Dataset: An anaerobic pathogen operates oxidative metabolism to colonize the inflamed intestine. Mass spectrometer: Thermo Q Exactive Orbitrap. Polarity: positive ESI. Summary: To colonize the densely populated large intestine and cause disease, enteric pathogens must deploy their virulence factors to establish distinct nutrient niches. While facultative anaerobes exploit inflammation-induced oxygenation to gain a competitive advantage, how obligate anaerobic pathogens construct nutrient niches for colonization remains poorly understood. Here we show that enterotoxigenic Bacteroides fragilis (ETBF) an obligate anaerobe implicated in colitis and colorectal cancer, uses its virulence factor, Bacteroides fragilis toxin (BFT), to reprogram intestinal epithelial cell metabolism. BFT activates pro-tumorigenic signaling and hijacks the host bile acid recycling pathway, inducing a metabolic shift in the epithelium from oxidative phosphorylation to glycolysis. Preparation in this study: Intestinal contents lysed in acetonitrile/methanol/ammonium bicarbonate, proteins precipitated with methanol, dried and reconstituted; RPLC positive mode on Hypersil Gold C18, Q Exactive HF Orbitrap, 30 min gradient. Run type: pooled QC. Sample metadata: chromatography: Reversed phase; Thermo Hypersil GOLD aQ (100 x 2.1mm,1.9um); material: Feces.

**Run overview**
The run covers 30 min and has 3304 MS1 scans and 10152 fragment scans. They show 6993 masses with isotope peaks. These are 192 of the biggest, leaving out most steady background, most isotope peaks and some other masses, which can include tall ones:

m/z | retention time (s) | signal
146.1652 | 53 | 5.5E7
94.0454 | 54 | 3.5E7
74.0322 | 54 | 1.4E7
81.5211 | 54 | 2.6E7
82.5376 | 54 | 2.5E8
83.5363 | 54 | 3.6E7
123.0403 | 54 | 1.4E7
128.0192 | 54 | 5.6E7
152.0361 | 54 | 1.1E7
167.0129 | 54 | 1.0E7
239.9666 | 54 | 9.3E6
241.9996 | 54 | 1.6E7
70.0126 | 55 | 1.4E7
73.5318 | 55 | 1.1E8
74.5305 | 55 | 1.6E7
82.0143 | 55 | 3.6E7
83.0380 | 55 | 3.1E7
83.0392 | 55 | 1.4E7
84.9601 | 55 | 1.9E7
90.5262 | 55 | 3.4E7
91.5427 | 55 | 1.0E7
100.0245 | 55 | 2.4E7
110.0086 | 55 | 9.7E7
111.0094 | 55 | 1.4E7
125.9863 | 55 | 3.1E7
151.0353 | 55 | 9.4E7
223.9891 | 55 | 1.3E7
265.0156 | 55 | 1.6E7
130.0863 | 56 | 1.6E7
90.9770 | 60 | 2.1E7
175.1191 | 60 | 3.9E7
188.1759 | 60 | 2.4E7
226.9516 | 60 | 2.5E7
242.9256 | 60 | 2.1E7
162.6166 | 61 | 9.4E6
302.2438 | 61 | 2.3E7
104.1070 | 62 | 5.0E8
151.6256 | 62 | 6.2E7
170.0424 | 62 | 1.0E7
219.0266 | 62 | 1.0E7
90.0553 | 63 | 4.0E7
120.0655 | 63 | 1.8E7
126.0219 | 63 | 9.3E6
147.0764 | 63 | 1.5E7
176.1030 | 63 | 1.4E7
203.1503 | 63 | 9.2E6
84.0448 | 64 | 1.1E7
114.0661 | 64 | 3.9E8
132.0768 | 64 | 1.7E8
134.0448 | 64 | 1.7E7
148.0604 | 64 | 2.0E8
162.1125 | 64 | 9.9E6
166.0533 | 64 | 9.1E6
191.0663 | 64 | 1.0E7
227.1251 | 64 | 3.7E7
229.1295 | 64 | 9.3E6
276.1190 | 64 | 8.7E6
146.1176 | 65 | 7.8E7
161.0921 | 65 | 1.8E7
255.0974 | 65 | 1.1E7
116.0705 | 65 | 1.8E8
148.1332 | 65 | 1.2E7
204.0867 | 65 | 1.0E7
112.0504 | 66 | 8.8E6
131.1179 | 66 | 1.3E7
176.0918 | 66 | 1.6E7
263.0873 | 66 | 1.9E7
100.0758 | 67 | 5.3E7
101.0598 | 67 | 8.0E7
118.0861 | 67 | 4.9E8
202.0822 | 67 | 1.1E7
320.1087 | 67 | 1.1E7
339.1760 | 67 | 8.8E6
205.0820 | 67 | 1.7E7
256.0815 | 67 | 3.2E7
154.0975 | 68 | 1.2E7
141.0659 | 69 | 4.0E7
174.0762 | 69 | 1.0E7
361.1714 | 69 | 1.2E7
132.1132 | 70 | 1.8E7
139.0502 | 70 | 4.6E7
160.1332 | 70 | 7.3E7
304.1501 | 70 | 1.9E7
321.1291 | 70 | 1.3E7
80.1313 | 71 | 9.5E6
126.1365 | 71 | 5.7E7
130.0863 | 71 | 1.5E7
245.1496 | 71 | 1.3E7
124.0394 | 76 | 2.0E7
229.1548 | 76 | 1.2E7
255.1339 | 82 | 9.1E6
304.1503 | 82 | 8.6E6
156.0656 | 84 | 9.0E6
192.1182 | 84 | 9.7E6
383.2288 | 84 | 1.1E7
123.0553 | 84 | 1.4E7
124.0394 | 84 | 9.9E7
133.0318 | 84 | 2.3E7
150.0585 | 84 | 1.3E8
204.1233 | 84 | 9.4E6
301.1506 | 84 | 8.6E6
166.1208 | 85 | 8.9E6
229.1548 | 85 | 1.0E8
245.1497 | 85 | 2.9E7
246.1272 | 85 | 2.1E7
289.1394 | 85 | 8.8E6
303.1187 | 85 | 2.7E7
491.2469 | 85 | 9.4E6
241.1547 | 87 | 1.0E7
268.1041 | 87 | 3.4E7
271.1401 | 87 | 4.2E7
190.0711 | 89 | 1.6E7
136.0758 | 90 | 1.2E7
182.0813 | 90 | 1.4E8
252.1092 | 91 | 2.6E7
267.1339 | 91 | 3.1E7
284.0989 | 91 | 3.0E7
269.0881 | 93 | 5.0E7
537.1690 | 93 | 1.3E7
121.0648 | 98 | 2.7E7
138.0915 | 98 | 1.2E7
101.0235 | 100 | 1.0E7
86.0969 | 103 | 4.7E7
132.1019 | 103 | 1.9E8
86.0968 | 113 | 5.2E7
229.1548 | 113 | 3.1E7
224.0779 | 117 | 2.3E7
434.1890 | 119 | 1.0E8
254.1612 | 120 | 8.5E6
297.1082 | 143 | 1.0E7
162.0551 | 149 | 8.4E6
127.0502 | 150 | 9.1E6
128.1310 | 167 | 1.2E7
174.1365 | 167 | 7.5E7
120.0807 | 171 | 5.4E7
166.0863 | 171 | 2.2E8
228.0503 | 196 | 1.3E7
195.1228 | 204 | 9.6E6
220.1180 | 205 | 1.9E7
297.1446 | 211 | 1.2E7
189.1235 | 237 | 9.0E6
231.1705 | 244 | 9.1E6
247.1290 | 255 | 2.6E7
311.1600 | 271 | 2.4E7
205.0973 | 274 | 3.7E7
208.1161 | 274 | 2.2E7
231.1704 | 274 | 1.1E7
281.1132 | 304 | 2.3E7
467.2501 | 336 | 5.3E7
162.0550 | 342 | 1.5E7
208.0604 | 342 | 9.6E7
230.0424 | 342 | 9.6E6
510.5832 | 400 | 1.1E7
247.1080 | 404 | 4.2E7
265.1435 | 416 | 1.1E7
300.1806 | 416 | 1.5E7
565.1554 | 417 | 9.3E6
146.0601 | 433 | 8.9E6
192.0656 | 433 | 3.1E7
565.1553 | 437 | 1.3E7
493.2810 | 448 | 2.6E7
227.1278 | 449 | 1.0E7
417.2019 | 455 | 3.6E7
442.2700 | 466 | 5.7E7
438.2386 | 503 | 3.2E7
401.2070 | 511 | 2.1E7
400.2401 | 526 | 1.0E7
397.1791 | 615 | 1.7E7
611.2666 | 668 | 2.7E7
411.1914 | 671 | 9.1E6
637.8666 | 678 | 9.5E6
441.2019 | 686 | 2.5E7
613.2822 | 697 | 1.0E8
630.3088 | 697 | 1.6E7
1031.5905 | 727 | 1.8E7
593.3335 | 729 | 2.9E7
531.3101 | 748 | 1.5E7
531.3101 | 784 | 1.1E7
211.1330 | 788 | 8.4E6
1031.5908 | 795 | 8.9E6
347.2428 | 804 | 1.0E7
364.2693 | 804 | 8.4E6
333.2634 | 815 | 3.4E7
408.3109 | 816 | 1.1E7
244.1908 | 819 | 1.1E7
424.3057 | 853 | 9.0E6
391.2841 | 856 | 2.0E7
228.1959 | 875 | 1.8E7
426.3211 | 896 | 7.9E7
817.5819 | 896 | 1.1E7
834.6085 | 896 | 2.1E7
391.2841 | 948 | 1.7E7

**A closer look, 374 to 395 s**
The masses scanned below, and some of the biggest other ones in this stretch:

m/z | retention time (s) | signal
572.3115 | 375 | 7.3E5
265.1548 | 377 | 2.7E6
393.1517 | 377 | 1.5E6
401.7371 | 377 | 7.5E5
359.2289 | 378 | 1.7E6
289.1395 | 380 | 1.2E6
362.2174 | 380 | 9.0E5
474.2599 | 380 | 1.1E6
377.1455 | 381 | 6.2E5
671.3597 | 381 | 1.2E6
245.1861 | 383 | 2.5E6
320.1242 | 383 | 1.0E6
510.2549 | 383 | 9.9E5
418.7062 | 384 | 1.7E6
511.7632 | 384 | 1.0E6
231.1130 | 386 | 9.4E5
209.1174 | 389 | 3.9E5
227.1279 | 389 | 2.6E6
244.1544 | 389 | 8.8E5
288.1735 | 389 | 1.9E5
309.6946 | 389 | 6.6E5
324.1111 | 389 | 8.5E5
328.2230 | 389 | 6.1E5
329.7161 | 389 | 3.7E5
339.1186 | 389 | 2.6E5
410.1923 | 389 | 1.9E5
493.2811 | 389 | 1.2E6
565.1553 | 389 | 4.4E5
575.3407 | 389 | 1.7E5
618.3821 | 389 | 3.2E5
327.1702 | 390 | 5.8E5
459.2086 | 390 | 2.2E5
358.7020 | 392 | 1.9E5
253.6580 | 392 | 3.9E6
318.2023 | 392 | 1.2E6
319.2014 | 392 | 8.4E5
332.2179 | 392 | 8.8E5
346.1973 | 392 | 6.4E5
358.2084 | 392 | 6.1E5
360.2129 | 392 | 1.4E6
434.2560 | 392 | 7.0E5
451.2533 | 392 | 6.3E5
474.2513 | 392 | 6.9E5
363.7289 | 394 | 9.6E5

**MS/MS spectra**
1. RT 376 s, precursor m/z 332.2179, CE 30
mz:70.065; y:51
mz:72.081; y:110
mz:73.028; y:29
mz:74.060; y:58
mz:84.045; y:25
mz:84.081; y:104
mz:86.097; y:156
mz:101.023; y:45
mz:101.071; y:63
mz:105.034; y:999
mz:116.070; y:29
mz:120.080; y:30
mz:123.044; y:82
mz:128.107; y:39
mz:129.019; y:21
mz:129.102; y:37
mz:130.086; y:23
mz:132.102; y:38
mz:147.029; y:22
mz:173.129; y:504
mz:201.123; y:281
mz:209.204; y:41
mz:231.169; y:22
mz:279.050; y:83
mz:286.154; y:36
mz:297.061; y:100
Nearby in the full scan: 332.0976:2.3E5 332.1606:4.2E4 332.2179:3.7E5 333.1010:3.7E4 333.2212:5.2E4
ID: C15H30N3O5+; most likely C15H29N3O5 as [M+H]+. No structure assigned. Estimated probability 0.96.
Annotated peaks:
  m/z 70.065 C4H8N+
  m/z 72.081 C4H10N+
  m/z 74.060 C3H8NO+
  m/z 84.081 C5H10N+
  m/z 86.097 C5H12N+
  m/z 101.023 C4H5O3+
  m/z 101.071 C4H9N2O+
  m/z 105.034 C7H5O+
  m/z 123.044 C7H7O2+
  m/z 173.129 C8H17N2O2+
  m/z 201.123 C9H17N2O3+

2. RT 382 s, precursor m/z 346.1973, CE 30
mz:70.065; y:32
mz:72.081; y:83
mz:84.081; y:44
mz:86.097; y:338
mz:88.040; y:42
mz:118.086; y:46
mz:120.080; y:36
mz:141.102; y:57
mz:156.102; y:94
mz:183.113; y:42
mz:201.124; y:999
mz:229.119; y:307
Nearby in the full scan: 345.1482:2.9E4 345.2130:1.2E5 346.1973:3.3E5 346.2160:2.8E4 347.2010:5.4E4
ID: C15H28N3O6+; most likely C15H27N3O6 as [M+H]+. No structure assigned. Estimated probability 0.97.
Possible structures for C15H27N3O6 [M+H]+ (probability):
  Leu-Asp-Val, CC(C)CC(N)C(=O)NC(CC(=O)O)C(=O)NC(C(=O)O)C(C)C: 0.14
  Asp-Leu-Val, CC(C)CC(NC(=O)C(N)CC(=O)O)C(=O)NC(C(=O)O)C(C)C: 0.13
  Asp-Ile-Val, CCC(C)C(NC(=O)C(N)CC(=O)O)C(=O)NC(C(=O)O)C(C)C: 0.08
  Ile-Asp-Val, CCC(C)C(N)C(=O)NC(CC(=O)O)C(=O)NC(C(=O)O)C(C)C: 0.05
  other: 0.60
Annotated peaks:
  m/z 72.081 C4H10N+
  m/z 84.081 C5H10N+
  m/z 86.097 C5H12N+
  m/z 88.040 C3H6NO2+
  m/z 118.086 C5H12NO2+
  m/z 141.102 C7H13N2O+
  m/z 156.102 C8H14NO2+
  m/z 183.113 C9H15N2O2+
  m/z 201.124 C9H17N2O3+
  m/z 229.119 C10H17N2O4+

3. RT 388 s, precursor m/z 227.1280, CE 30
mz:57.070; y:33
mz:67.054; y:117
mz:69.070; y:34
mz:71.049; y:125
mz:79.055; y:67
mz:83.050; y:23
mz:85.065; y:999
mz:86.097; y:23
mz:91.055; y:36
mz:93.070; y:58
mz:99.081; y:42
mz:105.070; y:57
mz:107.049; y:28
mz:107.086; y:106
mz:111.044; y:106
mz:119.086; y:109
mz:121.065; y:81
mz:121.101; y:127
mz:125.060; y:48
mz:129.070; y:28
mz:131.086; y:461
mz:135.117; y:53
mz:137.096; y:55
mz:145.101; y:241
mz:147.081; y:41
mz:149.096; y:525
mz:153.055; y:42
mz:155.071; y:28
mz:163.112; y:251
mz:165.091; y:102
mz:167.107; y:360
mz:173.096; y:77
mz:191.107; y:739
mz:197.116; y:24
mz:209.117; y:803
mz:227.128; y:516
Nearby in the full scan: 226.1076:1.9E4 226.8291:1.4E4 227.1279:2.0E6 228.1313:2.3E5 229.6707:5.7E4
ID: C12H18O4, [M+H]+: 12-hydroxyjasmonic acid or an isomer (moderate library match). O=C(O)CC1CCC(=O)C1CC=CCCO.
Annotated peaks:
  m/z 67.054 C5H7+
  m/z 71.049 C4H7O+
  m/z 79.055 C6H7+
  m/z 85.065 C5H9O+
  m/z 93.070 C7H9+
  m/z 105.070 C8H9+
  m/z 111.044 C6H7O2+
  m/z 119.086 C9H11+
  m/z 125.060 C7H9O2+
  m/z 131.086 C10H11+
  m/z 137.096 C9H13O+
  m/z 145.101 C11H13+
  m/z 147.081 C10H11O+
  m/z 149.096 C10H13O+
  m/z 163.112 C11H15O+
  m/z 165.091 C10H13O2+
  m/z 167.107 C10H15O2+
  m/z 173.096 C12H13O+
  m/z 191.107 C12H15O2+
  m/z 209.117 C12H17O3+
  m/z 227.128 precursor

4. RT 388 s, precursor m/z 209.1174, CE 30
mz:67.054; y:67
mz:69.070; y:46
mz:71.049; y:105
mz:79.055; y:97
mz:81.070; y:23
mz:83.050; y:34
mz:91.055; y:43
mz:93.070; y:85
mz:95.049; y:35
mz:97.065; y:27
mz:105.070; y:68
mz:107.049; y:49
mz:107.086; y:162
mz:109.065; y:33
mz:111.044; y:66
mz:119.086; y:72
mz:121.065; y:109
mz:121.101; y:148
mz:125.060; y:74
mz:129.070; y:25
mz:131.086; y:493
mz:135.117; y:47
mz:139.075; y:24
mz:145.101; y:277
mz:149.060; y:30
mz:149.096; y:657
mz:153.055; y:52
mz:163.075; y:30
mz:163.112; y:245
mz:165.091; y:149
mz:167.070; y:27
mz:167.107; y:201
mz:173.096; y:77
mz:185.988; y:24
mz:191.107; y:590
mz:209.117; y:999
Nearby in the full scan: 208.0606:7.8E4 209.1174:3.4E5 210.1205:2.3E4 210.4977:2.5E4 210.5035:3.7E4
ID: Comes out with scan 3, and the two masses fit one molecule, C12H18O4, as [M+H]+ there and [M+H-H2O]+ here. That would make the ion C12H17O3+.
Annotated peaks:
  m/z 67.054 C5H7+
  m/z 69.070 C5H9+
  m/z 71.049 C4H7O+
  m/z 79.055 C6H7+
  m/z 83.050 C5H7O+
  m/z 91.055 C7H7+
  m/z 93.070 C7H9+
  m/z 95.049 C6H7O+
  m/z 97.065 C6H9O+
  m/z 105.070 C8H9+
  m/z 107.049 C7H7O+
  m/z 107.086 C8H11+
  m/z 109.065 C7H9O+
  m/z 111.044 C6H7O2+
  m/z 119.086 C9H11+
  m/z 121.065 C8H9O+
  m/z 121.101 C9H13+
  m/z 125.060 C7H9O2+
  m/z 131.086 C10H11+
  m/z 135.117 C10H15+
  m/z 145.101 C11H13+
  m/z 149.060 C9H9O2+
  m/z 149.096 C10H13O+
  m/z 153.055 C8H9O3+
  m/z 163.075 C10H11O2+
  m/z 163.112 C11H15O+
  m/z 165.091 C10H13O2+
  m/z 167.070 C9H11O3+
  m/z 167.107 C10H15O2+
  m/z 173.096 C12H13O+
  m/z 191.107 C12H15O2+
  m/z 209.117 precursor

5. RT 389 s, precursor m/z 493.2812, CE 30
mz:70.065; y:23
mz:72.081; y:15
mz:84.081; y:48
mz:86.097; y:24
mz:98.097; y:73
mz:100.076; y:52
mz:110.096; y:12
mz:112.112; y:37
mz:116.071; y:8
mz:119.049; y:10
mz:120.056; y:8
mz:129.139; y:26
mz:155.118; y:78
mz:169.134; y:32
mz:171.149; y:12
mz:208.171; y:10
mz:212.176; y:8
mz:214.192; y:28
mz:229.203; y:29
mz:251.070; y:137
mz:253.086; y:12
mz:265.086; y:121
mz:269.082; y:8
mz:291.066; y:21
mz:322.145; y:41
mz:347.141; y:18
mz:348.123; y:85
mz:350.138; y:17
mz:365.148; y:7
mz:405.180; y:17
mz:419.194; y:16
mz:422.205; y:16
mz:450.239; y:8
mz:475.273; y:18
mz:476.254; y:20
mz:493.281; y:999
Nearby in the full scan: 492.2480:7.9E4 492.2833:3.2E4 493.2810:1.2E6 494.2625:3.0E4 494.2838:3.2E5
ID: C28H37N4O4+; most likely C28H36N4O4 as [M+H]+. No structure assigned. Estimated probability 0.99.
Possible structures for C28H36N4O4 [M+H]+ (probability):
  O=C1C2c3cc(ccc3OC2c2ccc(O)cc2)C2CC(O)=NCCCN1CCCCNCCCN2: 0.28
  O=C1CC2NCCCNCCCCN(CCCN1)C(=O)C=Cc1ccc(O)c(c1)Oc1ccc2cc1: 0.17
  O=C1CC2NCCCCNCCCN(CCCN1)C(=O)C1c3cc2ccc3OC1c1ccc(O)cc1: 0.05
  O=C1CC2NCCCNCCCCN(CCCN1)C(=O)C1c3c(cccc32)OC1c1ccc(O)cc1: 0.04
  other: 0.46
Annotated peaks:
  m/z 70.065 C4H8N+
  m/z 72.081 C4H10N+
  m/z 84.081 C5H10N+
  m/z 86.097 C5H12N+
  m/z 98.097 C6H12N+
  m/z 100.076 C5H10NO+
  m/z 110.096 C7H12N+
  m/z 112.112 C7H14N+
  m/z 116.071 C5H10NO2+
  m/z 119.049 C8H7O+
  m/z 120.056 C6H6N3+
  m/z 129.139 C7H17N2+
  m/z 155.118 C8H15N2O+
  m/z 169.134 C9H17N2O+
  m/z 171.149 C9H19N2O+
  m/z 212.176 C11H22N3O+
  m/z 214.192 C11H24N3O+
  m/z 229.203 C11H25N4O+
  m/z 251.070 C16H11O3+
  m/z 253.086 C16H13O3+
  m/z 265.086 C17H13O3+
  m/z 291.066 C18H11O4+
  m/z 322.145 C20H20NO3+
  m/z 348.123 C21H18NO4+
  m/z 350.138 C21H20NO4+
  m/z 450.239 C26H32N3O4+
  m/z 476.254 C28H34N3O4+
  m/z 493.281 precursor

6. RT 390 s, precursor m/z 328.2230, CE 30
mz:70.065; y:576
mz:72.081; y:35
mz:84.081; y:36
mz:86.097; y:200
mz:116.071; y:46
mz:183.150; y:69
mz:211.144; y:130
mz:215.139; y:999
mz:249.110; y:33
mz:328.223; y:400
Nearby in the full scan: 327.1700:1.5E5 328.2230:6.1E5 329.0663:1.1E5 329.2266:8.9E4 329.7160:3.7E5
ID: C16H30N3O4+; most likely C16H29N3O4 as [M+H]+. No structure assigned. Estimated probability 0.98.
Possible structures for C16H29N3O4 [M+H]+ (probability):
  Ile-Pro-Val, CCC(C)C(N)C(=O)N1CCCC1C(=O)NC(C(=O)O)C(C)C: 0.28
  Leu-Pro-Val, CC(C)CC(N)C(=O)N1CCCC1C(=O)NC(C(=O)O)C(C)C: 0.10
  CCC(C)C(NC(=O)C1CCCN1C(=O)C(N)C(C)C)C(=O)O: 0.03
  other: 0.59
Annotated peaks:
  m/z 70.065 C4H8N+
  m/z 86.097 C5H12N+
  m/z 116.071 C5H10NO2+
  m/z 183.150 C10H19N2O+
  m/z 211.144 C11H19N2O2+
  m/z 215.139 C10H19N2O3+
  m/z 328.223 precursor

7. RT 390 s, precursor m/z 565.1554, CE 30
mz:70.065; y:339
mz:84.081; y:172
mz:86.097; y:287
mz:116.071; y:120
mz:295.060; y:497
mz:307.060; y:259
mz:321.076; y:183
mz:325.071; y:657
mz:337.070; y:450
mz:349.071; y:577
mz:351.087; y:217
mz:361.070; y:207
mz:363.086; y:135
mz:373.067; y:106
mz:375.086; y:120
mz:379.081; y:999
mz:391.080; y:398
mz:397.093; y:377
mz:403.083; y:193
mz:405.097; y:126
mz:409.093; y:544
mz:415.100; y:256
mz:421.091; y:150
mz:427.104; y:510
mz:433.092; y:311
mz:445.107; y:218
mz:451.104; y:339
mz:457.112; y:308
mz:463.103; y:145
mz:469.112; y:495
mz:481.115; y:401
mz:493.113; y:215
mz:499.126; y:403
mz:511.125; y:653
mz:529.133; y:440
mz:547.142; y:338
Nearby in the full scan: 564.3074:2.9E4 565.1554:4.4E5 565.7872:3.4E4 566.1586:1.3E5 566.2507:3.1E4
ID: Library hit: Isoschaftoside; C26H28O14; [M+H]+; O=c1cc(-c2ccc(O)cc2)oc2c(C3OC(CO)C(O)C(O)C3O)c(O)c(C3OCC(O)C(O)C3O)c(O)c12. Ambiguous: Schaftoside (O=c1cc(-c2ccc(O)cc2)oc2c(C3OCC(O)C(O)C3O)c(O)c(C3OC(CO)C(O)C(O)C3O)c(O)c12) fits too.
Annotated peaks:
  m/z 295.060 C17H11O5+
  m/z 307.060 C18H11O5+
  m/z 321.076 C19H13O5+
  m/z 325.071 C18H13O6+
  m/z 337.070 C19H13O6+
  m/z 351.087 C20H15O6+
  m/z 397.093 C21H17O8+
  m/z 403.083 C23H15O7+
  m/z 421.091 C23H17O8+
  m/z 427.104 C22H19O9+
  m/z 433.092 C24H17O8+
  m/z 451.104 C24H19O9+
  m/z 457.112 C23H21O10+
  m/z 463.103 C25H19O9+
  m/z 469.112 C24H21O10+
  m/z 481.115 C25H21O10+
  m/z 493.113 C26H21O10+
  m/z 511.125 C26H23O11+

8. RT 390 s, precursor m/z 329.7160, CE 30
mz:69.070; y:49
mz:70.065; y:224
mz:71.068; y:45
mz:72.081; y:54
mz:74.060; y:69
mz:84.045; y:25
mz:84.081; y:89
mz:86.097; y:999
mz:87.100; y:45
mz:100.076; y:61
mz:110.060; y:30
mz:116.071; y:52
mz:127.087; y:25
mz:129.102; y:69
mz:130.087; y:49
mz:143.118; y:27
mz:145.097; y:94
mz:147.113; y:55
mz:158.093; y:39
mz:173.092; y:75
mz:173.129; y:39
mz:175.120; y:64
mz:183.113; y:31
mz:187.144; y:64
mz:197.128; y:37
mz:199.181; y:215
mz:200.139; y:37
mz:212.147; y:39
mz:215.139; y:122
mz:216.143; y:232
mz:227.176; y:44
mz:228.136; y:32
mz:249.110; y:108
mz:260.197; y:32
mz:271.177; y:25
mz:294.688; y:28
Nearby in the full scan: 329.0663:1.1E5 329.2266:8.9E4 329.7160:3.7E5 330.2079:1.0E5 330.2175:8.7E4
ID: By mass alone: 129.102 C6H13N2O+, 116.071 C5H10NO2+, 100.076 C5H10NO+, 86.097 C5H12N+, 84.081 C5H10N+, 74.060 C3H8NO+, 72.081 C4H10N+, 70.065 C4H8N+. Often a marker: 86.097 (leucine or isoleucine immonium), 70.065 (proline immonium); isomers are possible. The spectrum may be mixed.

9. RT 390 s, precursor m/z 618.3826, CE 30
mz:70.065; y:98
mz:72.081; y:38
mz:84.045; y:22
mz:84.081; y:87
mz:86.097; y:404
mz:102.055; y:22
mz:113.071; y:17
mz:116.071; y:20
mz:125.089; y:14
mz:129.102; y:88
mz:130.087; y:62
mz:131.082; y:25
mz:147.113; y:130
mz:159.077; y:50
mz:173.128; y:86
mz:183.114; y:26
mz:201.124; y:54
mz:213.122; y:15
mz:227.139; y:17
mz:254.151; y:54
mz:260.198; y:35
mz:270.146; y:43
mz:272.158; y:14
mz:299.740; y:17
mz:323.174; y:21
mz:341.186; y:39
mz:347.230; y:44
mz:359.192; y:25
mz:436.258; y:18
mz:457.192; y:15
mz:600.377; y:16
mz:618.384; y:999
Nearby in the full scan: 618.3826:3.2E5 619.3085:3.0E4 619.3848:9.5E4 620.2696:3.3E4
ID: C27H52N7O9+; most likely C27H51N7O9 as [M+H]+. No structure assigned. Estimated probability 0.98.
Annotated peaks:
  m/z 70.065 C4H8N+
  m/z 72.081 C4H10N+
  m/z 84.045 C4H6NO+
  m/z 84.081 C5H10N+
  m/z 86.097 C5H12N+
  m/z 102.055 C4H8NO2+
  m/z 113.071 C5H9N2O+
  m/z 116.071 C5H10NO2+
  m/z 129.102 C6H13N2O+
  m/z 130.087 C6H12NO2+
  m/z 131.082 C5H11N2O2+
  m/z 147.113 C6H15N2O2+
  m/z 159.077 C6H11N2O3+
  m/z 173.128 C8H17N2O2+
  m/z 183.114 C9H15N2O2+
  m/z 201.124 C9H17N2O3+
  m/z 227.139 C11H19N2O3+
  m/z 254.151 C12H20N3O3+
  m/z 270.146 C13H16N7+
  m/z 359.192 C15H27N4O6+
  m/z 618.384 precursor

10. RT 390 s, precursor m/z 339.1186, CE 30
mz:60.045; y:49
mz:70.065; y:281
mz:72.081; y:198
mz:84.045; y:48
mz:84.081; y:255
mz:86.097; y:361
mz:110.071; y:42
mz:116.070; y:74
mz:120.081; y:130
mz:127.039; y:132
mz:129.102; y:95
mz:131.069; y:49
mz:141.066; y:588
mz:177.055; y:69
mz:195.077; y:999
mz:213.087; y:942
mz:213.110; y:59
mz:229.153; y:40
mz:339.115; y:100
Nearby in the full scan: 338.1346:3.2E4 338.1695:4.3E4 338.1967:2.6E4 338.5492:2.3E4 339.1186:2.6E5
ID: Formula only (level 4): C15H18N2O7, [M+H]+.
Annotated peaks:
  m/z 60.045 C2H6NO+
  m/z 70.065 C4H8N+
  m/z 72.081 C4H10N+
  m/z 84.045 C4H6NO+
  m/z 84.081 C5H10N+
  m/z 86.097 C5H12N+
  m/z 116.070 C5H10NO2+
  m/z 120.081 C8H10N+
  m/z 127.039 C6H7O3+
  m/z 129.102 C6H13N2O+
  m/z 141.066 C6H9N2O2+
  m/z 177.055 C10H9O3+
  m/z 195.077 C9H11N2O3+
  m/z 213.087 C9H13N2O4+

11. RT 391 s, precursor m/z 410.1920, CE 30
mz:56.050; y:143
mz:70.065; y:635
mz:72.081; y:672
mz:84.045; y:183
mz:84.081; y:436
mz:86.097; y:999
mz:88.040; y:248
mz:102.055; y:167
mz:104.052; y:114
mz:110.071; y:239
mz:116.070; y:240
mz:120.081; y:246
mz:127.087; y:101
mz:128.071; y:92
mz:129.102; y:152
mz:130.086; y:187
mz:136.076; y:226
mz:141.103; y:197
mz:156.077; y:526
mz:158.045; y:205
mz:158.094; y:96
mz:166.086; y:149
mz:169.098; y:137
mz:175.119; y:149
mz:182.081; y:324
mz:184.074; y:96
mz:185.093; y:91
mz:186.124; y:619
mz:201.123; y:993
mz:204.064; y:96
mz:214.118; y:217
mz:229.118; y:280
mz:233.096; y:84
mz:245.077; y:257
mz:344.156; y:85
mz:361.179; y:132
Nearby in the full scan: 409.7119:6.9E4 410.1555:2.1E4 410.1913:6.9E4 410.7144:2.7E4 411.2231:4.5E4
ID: C19H28N3O7+; most likely C19H27N3O7 as [M+H]+. No structure assigned. Estimated probability 0.93.
Annotated peaks:
  m/z 56.050 C3H6N+
  m/z 70.065 C4H8N+
  m/z 72.081 C4H10N+
  m/z 84.045 C4H6NO+
  m/z 84.081 C5H10N+
  m/z 86.097 C5H12N+
  m/z 88.040 C3H6NO2+
  m/z 102.055 C4H8NO2+
  m/z 110.071 C5H8N3+
  m/z 116.070 C5H10NO2+
  m/z 120.081 C8H10N+
  m/z 127.087 C6H11N2O+
  m/z 128.071 C6H10NO2+
  m/z 129.102 C6H13N2O+
  m/z 130.086 C6H12NO2+
  m/z 136.076 C8H10NO+
  m/z 141.103 C7H13N2O+
  m/z 156.077 C6H10N3O2+
  m/z 158.045 C6H8NO4+
  m/z 166.086 C9H12NO2+
  m/z 169.098 C8H13N2O2+
  m/z 182.081 C9H12NO3+
  m/z 185.093 C8H13N2O3+
  m/z 186.124 C8H16N3O2+
  m/z 201.123 C9H17N2O3+
  m/z 214.118 C9H16N3O3+
  m/z 229.118 C10H17N2O4+
  m/z 233.096 C17H13O+
  m/z 245.077 C9H13N2O6+

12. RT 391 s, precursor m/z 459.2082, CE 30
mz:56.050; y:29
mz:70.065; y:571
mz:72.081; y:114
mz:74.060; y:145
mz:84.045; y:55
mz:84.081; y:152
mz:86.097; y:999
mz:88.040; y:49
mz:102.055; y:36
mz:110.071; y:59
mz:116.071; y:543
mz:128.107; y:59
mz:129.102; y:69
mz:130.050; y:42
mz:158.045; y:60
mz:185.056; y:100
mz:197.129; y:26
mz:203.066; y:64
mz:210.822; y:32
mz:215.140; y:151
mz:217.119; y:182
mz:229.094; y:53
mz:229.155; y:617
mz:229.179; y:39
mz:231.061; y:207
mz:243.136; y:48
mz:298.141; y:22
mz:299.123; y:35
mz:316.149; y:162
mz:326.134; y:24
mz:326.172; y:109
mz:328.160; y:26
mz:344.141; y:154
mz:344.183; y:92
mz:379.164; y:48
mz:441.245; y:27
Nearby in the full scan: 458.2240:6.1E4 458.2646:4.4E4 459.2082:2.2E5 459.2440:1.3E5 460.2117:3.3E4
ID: C19H31N4O9+; most likely C19H30N4O9 as [M+H]+. No structure assigned. Estimated probability 0.95. Likely class: Polypeptides.
Possible structures for C19H30N4O9 [M+H]+ (probability):
  CC(C)CC(NC(=O)C(CC(=O)O)NC(=O)C(N)CC(=O)O)C(=O)N1CCCC1C(=O)O (in silico): 0.05
  CCC(C)C(NC(=O)C(CC(=O)O)NC(=O)C(N)CC(=O)O)C(=O)N1CCCC1C(=O)O (in silico): 0.05
  other: 0.90
Annotated peaks:
  m/z 70.065 C4H8N+
  m/z 72.081 C4H10N+
  m/z 74.060 C3H8NO+
  m/z 84.045 C4H6NO+
  m/z 84.081 C5H10N+
  m/z 86.097 C5H12N+
  m/z 88.040 C3H6NO2+
  m/z 110.071 C5H8N3+
  m/z 116.071 C5H10NO2+
  m/z 128.107 C7H14NO+
  m/z 129.102 C6H13N2O+
  m/z 130.050 C5H8NO3+
  m/z 158.045 C6H8NO4+
  m/z 185.056 C7H9N2O4+
  m/z 203.066 C7H11N2O5+
  m/z 215.140 C10H19N2O3+
  m/z 217.119 C9H17N2O4+
  m/z 229.094 C8H13N4O4+
  m/z 229.155 C11H21N2O3+
  m/z 231.061 C8H11N2O6+
  m/z 326.172 C15H24N3O5+

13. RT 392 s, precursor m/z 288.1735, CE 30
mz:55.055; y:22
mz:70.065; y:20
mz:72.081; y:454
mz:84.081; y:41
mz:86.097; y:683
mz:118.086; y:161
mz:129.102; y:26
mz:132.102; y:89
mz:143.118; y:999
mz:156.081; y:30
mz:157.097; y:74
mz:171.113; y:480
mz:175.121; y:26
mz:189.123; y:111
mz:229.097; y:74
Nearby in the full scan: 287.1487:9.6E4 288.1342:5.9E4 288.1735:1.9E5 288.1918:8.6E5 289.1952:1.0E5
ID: By mass alone: 171.113 C8H15N2O2+, 157.097 C7H13N2O2+, 143.118 C7H15N2O+, 132.102 C6H14NO2+, 118.086 C5H12NO2+, 86.097 C5H12N+, 72.081 C4H10N+. Often a marker: 86.097 (leucine or isoleucine immonium); isomers are possible. Formula candidates: C13H26N3O2S+ 0.10. The spectrum may be mixed.

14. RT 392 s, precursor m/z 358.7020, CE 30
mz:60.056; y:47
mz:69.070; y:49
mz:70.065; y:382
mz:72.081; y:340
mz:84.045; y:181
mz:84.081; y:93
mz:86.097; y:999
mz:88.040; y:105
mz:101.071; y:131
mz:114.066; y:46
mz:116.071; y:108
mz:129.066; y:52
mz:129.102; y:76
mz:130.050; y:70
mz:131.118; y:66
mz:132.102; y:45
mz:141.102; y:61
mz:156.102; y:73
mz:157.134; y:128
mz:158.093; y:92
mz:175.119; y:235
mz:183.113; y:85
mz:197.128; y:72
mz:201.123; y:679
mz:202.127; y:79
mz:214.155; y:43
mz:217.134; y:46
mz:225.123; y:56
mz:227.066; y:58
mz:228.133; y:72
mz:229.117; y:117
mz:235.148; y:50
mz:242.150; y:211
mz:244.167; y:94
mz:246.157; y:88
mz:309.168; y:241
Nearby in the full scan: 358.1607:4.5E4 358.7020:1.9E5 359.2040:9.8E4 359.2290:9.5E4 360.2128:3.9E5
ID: By mass alone: 158.093 C6H12N3O2+, 157.134 C8H17N2O+, 156.102 C8H14NO2+, 141.102 C7H13N2O+, 131.118 C6H15N2O+, 130.050 C5H8NO3+, 129.102 C6H13N2O+, 129.066 C5H9N2O2+, 116.071 C5H10NO2+, 101.071 C4H9N2O+, 88.040 C3H6NO2+, 86.097 C5H12N+, 84.081 C5H10N+, 84.045 C4H6NO+, 72.081 C4H10N+, 70.065 C4H8N+. Often a marker: 86.097 (leucine or isoleucine immonium), 84.045 (glutamate or glutamine fragment), 70.065 (proline immonium); isomers are possible. The spectrum may be mixed.

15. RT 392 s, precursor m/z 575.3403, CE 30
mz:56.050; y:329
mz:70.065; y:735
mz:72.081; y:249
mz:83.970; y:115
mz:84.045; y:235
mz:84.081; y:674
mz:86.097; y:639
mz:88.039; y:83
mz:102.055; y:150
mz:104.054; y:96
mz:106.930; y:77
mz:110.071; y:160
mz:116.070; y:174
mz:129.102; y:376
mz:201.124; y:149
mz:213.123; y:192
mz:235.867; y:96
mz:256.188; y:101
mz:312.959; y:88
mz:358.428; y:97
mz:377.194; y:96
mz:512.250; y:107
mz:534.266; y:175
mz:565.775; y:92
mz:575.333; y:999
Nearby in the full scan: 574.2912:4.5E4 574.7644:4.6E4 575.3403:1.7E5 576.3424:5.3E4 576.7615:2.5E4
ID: By mass alone: 129.102 C6H13N2O+, 116.070 C5H10NO2+, 110.071 C5H8N3+, 102.055 C4H8NO2+, 88.039 C3H6NO2+, 86.097 C5H12N+, 84.081 C5H10N+, 84.045 C4H6NO+, 72.081 C4H10N+, 70.065 C4H8N+, 56.050 C3H6N+. Often a marker: 110.071 (histidine immonium), 86.097 (leucine or isoleucine immonium), 84.081 (lysine or pipecolate immonium); isomers are possible. Formula candidates: C25H47N6O9+ 0.40.

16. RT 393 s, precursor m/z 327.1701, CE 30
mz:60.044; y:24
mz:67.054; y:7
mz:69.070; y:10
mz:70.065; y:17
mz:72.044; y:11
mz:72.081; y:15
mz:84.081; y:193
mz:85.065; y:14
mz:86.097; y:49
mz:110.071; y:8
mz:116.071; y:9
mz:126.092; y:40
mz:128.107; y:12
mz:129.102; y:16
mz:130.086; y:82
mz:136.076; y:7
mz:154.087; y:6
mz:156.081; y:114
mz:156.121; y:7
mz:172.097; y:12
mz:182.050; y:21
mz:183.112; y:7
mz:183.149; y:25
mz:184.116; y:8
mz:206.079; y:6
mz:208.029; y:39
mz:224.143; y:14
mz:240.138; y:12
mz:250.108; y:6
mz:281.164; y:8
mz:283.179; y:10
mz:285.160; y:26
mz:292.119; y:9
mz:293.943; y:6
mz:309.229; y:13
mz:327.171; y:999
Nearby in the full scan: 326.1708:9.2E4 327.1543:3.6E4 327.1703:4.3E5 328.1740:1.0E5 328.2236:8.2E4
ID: Best ion formula, uncertain: C19H23N2O3+. Estimated probability 0.64.
Annotated peaks:
  m/z 60.044 C2H6NO+
  m/z 69.070 C5H9+
  m/z 70.065 C4H8N+
  m/z 72.044 C3H6NO+
  m/z 72.081 C4H10N+
  m/z 84.081 C5H10N+
  m/z 85.065 C5H9O+
  m/z 86.097 C5H12N+
  m/z 116.071 C5H10NO2+
  m/z 126.092 C7H12NO+
  m/z 128.107 C7H14NO+
  m/z 129.102 C6H13N2O+
  m/z 130.086 C6H12NO2+
  m/z 156.081 C11H10N+
  m/z 172.097 C8H14NO3+
  m/z 224.143 C16H18N+
  m/z 240.138 C16H18NO+
  m/z 281.164 C18H21N2O+
  m/z 285.160 C17H21N2O2+
  m/z 327.171 precursor

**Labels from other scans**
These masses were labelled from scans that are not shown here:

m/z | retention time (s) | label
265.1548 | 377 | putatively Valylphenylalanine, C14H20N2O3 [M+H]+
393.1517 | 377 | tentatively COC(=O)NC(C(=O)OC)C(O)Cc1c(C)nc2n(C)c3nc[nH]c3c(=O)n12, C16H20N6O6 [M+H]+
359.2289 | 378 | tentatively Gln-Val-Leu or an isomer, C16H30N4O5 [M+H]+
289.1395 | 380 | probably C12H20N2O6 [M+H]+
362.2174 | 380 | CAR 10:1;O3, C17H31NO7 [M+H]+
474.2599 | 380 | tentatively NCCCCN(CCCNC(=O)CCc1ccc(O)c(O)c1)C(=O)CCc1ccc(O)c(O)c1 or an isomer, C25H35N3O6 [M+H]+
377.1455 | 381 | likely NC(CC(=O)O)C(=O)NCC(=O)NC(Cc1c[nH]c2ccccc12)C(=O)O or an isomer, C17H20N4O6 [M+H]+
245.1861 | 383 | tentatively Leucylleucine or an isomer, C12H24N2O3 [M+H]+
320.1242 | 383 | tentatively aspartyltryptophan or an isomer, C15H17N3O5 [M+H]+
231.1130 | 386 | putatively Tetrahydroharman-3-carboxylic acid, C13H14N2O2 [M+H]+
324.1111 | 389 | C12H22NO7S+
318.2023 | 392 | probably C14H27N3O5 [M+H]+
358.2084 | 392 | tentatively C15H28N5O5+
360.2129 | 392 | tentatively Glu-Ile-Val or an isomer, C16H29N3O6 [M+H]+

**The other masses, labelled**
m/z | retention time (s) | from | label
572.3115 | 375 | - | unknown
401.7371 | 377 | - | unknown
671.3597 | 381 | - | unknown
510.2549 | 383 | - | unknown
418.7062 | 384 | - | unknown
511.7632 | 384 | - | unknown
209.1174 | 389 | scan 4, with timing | probably [M+H-H2O]+ of the molecule that gives 227.1279 (tentatively 12-hydroxyjasmonic acid or an isomer)
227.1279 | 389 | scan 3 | tentatively 12-hydroxyjasmonic acid or an isomer, C12H18O4 [M+H]+
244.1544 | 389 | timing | probably [M+NH4]+ of the molecule that gives 227.1279 (tentatively 12-hydroxyjasmonic acid or an isomer)
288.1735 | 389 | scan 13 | unknown
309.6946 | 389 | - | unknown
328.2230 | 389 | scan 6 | probably C16H29N3O4 [M+H]+
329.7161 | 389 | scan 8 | unknown
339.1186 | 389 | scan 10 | probably C15H18N2O7 [M+H]+
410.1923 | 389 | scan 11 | probably C19H27N3O7 [M+H]+
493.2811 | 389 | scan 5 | probably C28H36N4O4 [M+H]+
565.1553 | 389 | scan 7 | putatively Isoschaftoside or an isomer, C26H28O14 [M+H]+
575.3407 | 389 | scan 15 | unknown
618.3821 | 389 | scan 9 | probably C27H51N7O9 [M+H]+
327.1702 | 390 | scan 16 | tentatively C19H23N2O3+
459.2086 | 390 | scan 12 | probably C19H30N4O9 [M+H]+
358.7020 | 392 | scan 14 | unknown
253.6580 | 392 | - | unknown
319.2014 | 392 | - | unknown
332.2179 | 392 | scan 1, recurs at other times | probably C15H29N3O5 [M+H]+ (perhaps background, or a peak's tail)
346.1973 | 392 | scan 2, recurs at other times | probably C15H27N3O6 [M+H]+ (perhaps background, or a peak's tail)
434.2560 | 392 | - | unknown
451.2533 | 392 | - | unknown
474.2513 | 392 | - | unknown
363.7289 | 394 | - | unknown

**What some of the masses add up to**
- At 389 s, 3 masses probably come from one molecule, tentatively 12-hydroxyjasmonic acid or an isomer (C12H18O4): 227.1279 [M+H]+, 244.1544 [M+NH4]+ and 209.1174 [M+H-H2O]+.